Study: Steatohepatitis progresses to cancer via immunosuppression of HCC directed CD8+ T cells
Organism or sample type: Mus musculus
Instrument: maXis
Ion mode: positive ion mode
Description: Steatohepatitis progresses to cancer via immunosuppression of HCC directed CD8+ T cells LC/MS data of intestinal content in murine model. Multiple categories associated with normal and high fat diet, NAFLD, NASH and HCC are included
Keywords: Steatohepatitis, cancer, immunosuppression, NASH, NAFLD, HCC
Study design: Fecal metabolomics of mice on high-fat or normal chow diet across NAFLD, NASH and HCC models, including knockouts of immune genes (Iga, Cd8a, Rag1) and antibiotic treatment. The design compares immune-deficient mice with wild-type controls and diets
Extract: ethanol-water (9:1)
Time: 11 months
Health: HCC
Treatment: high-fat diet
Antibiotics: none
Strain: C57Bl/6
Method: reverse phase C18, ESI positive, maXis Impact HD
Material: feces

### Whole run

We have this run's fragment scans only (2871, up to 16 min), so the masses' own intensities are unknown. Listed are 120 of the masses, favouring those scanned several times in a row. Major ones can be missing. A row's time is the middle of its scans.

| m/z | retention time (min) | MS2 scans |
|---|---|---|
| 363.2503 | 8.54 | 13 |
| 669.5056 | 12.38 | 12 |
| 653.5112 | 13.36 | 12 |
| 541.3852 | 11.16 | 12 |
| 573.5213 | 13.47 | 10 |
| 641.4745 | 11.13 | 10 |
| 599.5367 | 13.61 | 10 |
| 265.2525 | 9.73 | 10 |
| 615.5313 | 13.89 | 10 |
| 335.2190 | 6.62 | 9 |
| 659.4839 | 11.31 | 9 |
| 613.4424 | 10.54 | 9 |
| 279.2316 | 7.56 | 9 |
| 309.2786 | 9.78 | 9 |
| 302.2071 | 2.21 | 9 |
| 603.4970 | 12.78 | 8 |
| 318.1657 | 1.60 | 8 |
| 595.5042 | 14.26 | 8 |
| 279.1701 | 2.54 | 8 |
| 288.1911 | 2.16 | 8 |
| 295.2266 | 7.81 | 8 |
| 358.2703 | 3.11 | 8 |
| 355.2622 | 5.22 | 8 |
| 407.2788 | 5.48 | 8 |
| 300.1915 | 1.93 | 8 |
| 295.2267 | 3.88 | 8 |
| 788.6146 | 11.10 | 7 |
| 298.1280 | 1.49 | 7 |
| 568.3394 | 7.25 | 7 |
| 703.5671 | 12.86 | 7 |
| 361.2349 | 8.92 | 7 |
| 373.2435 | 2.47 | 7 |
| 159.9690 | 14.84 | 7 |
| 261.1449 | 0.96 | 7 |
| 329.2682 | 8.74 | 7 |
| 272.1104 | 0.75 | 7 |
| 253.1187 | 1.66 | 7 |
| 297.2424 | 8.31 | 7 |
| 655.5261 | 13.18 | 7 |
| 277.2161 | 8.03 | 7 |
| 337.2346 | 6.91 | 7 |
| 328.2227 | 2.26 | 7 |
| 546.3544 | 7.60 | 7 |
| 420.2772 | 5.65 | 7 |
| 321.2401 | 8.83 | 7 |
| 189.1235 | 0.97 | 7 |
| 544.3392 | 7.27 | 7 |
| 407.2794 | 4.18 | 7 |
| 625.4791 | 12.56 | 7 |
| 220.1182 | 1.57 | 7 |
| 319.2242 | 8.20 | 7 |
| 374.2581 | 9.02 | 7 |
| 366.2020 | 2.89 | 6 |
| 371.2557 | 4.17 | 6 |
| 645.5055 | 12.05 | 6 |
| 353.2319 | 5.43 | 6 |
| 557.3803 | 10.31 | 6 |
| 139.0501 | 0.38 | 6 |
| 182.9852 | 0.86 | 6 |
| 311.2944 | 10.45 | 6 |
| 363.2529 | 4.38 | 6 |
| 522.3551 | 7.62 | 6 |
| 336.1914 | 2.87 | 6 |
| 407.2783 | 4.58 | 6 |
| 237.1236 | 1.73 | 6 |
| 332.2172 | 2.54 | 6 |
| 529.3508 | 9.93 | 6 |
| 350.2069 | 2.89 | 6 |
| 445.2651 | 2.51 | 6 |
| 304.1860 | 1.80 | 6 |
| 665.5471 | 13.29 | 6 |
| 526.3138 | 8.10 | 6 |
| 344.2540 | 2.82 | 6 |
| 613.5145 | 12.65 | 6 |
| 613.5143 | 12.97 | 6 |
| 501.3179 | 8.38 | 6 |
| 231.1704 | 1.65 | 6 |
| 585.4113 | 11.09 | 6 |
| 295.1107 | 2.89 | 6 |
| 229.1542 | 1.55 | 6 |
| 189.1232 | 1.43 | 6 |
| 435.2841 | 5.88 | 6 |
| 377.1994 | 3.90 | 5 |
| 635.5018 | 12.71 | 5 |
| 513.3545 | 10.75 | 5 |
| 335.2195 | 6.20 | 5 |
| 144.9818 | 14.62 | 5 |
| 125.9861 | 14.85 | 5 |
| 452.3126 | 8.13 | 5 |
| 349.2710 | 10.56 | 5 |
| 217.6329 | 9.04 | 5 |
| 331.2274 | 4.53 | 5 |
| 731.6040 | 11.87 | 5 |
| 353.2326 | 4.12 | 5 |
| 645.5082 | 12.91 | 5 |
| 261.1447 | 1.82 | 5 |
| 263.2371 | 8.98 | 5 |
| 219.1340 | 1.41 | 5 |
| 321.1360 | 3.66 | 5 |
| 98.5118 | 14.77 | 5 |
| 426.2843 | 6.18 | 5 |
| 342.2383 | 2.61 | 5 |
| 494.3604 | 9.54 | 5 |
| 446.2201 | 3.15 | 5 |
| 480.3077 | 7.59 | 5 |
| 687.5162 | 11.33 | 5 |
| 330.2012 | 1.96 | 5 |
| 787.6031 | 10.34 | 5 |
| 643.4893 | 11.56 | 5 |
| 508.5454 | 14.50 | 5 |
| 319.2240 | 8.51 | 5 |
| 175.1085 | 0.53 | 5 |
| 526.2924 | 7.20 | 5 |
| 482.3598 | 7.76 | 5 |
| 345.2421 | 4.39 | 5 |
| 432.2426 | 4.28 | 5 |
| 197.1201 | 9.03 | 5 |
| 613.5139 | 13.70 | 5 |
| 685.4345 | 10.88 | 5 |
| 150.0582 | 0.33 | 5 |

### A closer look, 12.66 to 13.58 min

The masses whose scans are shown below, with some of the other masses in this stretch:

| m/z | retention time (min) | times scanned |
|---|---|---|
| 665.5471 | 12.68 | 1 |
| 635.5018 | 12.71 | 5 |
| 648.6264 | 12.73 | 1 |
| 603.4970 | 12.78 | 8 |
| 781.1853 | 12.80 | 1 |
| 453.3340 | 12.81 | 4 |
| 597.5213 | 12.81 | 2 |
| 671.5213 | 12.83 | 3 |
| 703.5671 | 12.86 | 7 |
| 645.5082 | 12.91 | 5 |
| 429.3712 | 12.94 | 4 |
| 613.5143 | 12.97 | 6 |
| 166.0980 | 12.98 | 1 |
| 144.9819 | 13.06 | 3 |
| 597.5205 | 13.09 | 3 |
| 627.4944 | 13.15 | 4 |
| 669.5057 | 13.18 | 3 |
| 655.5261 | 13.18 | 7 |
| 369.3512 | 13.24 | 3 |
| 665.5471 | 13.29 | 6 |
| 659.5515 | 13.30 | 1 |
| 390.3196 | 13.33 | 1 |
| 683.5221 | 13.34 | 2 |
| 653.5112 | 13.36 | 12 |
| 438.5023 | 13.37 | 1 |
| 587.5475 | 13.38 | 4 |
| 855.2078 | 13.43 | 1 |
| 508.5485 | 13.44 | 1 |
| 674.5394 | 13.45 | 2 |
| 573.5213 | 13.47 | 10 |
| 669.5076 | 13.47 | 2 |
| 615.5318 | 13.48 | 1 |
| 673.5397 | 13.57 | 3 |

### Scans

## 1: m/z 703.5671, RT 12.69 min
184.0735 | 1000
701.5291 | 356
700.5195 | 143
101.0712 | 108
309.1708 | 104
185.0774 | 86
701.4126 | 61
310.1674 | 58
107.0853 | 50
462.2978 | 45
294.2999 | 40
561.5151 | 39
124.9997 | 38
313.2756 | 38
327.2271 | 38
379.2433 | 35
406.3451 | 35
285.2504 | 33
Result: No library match. Formula: undetermined. Low-mass fragments fit 107.0853 C8H11+, 101.0712 C4H9N2O+.

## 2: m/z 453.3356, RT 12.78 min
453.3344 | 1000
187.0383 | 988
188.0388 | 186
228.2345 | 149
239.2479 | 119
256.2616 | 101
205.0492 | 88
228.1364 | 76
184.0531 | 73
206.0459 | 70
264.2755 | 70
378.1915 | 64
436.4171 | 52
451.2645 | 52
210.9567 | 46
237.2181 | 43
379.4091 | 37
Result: Best ion formula, uncertain: C30H45O3+. This scan alone may not settle the call.
Peaks:
187.0383: C11H7O3+
453.3344: C30H45O3+ precursor

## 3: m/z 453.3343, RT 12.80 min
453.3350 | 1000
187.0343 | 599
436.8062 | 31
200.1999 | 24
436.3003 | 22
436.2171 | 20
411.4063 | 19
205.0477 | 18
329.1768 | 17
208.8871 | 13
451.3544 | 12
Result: Best ion formula, uncertain: C30H45O3+. This scan alone may not settle the call.

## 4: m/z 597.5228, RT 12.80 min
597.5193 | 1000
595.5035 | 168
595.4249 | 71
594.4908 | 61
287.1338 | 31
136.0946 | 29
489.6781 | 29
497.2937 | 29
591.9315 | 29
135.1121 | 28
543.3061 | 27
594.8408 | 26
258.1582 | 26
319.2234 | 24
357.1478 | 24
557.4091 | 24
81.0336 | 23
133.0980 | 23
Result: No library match. Formula: undetermined. Low-mass fragments fit 135.1121 C5H15N2O2+, 81.0336 C5H5O+.

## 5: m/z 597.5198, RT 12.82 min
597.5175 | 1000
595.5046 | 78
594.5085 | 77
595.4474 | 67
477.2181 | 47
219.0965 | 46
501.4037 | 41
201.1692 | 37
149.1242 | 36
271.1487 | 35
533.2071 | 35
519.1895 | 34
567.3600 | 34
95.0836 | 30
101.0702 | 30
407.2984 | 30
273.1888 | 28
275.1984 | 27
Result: Best ion formula, uncertain: C35H69N2O5+. The call may need more than this one scan.

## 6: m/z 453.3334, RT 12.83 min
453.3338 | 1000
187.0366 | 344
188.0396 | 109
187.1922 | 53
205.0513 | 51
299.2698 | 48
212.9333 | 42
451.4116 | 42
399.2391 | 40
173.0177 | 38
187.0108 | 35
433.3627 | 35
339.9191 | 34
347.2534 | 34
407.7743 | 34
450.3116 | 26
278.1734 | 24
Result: Best ion formula, uncertain: C30H45O3+. This scan alone may not settle the call.

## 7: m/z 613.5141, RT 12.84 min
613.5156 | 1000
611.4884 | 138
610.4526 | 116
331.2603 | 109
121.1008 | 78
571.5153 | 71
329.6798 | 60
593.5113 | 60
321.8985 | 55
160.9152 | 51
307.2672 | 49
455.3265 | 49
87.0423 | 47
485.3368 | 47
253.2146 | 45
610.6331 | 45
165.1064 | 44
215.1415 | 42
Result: Best ion formula, uncertain: C38H70NaO4+. Another ion of the same compound would help confirm this.

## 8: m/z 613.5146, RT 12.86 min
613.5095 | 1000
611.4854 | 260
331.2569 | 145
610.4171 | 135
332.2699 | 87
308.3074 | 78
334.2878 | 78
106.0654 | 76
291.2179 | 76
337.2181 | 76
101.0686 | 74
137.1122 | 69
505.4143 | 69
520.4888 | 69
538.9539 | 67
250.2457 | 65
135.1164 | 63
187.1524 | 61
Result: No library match. Formula: undetermined. Low-mass fragments fit 135.1164 C10H15+, 106.0654 C7H8N+.

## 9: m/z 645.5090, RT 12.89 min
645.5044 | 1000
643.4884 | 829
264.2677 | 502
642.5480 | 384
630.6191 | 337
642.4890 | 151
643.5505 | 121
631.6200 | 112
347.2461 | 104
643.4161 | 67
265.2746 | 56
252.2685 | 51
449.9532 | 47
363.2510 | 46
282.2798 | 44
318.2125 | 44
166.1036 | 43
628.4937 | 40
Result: Best ion formula, uncertain: C40H69O6+.

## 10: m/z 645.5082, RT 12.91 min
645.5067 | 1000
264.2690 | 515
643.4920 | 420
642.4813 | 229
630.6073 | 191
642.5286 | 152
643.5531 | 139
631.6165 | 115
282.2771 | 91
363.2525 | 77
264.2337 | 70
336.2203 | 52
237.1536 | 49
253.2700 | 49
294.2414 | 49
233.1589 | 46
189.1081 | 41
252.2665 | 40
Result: Best ion formula, uncertain: C40H69O6+. This scan alone may not settle the call.

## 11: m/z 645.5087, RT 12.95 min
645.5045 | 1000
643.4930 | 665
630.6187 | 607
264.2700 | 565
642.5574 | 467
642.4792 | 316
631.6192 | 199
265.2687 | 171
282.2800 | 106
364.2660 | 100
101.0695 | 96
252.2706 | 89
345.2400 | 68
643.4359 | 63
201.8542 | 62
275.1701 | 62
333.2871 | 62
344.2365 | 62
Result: Best ion formula, uncertain: C40H69O6+.

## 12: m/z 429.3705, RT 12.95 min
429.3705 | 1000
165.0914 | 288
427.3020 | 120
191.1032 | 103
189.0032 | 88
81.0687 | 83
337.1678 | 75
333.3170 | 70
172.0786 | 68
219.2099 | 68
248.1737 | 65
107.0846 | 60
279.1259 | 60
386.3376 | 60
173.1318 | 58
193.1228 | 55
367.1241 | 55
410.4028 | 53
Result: The ion is C29H49O2+. This scan alone may not settle the call.

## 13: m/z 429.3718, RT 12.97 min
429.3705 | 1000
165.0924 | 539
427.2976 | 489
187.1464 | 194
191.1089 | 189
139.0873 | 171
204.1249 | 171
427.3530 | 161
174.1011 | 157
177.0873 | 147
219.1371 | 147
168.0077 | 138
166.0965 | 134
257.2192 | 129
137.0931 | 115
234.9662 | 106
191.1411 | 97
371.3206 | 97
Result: Best ion formula, uncertain: C29H49O2+.

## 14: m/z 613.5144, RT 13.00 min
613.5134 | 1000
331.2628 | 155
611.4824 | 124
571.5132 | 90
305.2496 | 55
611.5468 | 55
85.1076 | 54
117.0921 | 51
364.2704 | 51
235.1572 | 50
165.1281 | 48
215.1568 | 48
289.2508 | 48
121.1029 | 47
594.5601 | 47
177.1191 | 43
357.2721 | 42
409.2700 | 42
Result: Best ion formula, uncertain: C38H70NaO4+. Another ion of the same compound would help confirm this.

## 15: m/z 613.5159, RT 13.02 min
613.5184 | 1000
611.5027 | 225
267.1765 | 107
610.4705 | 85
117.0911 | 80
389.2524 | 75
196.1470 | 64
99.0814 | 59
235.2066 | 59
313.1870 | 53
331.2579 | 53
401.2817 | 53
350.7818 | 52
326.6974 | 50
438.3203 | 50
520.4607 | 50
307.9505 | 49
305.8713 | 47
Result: The ion is C38H70NaO4+. Another ion of the same compound would help confirm this.

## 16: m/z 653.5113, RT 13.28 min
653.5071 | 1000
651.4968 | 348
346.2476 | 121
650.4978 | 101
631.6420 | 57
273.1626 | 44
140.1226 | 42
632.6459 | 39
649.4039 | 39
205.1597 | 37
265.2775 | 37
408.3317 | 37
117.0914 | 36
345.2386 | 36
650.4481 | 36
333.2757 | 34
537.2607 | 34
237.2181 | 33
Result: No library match. Formula: undetermined. Low-mass fragments fit 117.0914 C6H13O2+.

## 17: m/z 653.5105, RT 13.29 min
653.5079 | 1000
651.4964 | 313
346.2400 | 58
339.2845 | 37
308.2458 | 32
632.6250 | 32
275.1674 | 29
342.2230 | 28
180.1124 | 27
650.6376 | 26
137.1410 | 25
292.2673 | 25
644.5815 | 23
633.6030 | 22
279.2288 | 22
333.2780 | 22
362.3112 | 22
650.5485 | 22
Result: Best ion formula, uncertain: C40H70NaO5+.

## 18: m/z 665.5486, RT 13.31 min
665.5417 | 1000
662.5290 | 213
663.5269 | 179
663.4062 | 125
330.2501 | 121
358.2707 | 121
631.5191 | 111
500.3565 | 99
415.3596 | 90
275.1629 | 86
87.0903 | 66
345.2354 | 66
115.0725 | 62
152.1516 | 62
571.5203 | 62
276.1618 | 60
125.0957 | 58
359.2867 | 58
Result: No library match. Formula: undetermined. Low-mass fragments fit 125.0957 C8H13O+.

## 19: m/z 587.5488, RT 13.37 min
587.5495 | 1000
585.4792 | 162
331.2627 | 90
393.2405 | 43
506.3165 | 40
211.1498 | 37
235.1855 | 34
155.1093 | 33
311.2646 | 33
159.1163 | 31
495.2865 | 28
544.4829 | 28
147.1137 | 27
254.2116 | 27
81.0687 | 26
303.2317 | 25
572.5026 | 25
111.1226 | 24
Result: The ion is C36H72N2NaO2+. Another ion of the same compound would help confirm this.

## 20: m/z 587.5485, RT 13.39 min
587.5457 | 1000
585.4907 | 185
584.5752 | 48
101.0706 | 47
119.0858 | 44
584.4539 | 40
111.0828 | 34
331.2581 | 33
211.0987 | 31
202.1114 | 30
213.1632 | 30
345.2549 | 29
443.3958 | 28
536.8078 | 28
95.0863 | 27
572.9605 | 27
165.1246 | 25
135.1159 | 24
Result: The ion is C36H72N2NaO2+. Another ion of the same compound would help confirm this.

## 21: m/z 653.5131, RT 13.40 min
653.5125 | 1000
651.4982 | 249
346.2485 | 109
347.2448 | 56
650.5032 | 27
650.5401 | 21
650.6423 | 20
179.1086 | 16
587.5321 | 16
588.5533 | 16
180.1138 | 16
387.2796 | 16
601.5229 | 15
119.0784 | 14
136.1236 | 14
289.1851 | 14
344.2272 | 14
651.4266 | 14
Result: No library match. Ranked ion formulas (unconfirmed): C34H73N2O7S+ 0.20.

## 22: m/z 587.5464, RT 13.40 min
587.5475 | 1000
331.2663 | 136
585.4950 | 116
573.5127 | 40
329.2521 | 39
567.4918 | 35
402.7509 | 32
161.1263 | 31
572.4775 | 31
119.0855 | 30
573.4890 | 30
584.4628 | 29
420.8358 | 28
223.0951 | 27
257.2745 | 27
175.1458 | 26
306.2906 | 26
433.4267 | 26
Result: Best ion formula, uncertain: C36H72N2NaO2+. Another ion of the same compound would help confirm this.

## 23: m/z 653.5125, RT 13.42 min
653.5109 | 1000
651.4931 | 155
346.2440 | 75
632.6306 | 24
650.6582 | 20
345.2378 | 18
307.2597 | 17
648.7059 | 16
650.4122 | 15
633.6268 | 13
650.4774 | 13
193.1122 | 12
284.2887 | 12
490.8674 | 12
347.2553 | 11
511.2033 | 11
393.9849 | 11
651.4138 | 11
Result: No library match. Ranked ion formulas (unconfirmed): C34H73N2O7S+ 0.17.

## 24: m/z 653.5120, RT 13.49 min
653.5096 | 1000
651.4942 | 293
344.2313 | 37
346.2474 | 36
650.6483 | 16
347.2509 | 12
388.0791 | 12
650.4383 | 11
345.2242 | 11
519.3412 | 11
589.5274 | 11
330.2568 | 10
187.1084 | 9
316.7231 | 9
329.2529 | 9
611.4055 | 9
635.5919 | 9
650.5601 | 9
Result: Best ion formula, uncertain: C40H70NaO5+. Another ion of the same compound would help confirm this.

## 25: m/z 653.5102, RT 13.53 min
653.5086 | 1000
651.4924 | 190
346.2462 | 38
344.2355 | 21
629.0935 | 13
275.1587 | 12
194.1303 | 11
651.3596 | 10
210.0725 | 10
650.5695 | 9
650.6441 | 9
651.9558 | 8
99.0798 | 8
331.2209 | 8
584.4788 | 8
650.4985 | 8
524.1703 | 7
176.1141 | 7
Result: Best ion formula, uncertain: C40H70NaO5+. Another ion of the same compound would help confirm this.

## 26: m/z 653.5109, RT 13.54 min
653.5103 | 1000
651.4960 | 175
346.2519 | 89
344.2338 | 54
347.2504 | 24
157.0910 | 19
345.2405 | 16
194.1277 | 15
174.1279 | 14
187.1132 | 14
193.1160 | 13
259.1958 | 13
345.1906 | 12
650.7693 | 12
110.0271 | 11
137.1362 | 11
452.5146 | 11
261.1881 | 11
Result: Best ion formula, uncertain: C40H70NaO5+. Another ion of the same compound would help confirm this.

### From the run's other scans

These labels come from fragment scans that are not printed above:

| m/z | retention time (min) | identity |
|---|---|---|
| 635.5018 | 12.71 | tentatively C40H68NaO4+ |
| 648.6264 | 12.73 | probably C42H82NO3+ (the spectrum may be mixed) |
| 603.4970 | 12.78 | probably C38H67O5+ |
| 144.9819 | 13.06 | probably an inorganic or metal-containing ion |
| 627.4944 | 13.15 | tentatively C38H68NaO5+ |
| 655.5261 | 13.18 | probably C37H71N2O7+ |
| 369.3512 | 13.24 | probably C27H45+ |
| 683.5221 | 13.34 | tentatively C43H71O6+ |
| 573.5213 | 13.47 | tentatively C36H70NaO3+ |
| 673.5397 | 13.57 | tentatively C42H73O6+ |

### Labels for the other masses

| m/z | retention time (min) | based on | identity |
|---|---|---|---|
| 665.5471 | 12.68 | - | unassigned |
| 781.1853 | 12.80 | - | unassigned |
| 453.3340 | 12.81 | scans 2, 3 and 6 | tentatively C30H45O3+ |
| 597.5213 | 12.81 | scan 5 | tentatively C35H69N2O5+ |
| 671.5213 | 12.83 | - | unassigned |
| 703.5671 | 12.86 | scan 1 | unassigned |
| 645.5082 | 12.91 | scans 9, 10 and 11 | tentatively C40H69O6+ |
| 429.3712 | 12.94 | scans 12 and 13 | probably C29H49O2+ |
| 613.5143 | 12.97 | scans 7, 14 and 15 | tentatively C38H70NaO4+ |
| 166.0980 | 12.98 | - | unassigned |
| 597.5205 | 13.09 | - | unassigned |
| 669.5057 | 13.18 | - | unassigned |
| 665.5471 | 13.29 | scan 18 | unassigned |
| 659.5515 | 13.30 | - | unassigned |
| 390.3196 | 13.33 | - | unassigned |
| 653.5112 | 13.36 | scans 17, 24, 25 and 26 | tentatively C40H70NaO5+ |
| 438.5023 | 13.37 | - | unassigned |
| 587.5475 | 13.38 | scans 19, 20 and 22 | probably C36H72N2NaO2+ |
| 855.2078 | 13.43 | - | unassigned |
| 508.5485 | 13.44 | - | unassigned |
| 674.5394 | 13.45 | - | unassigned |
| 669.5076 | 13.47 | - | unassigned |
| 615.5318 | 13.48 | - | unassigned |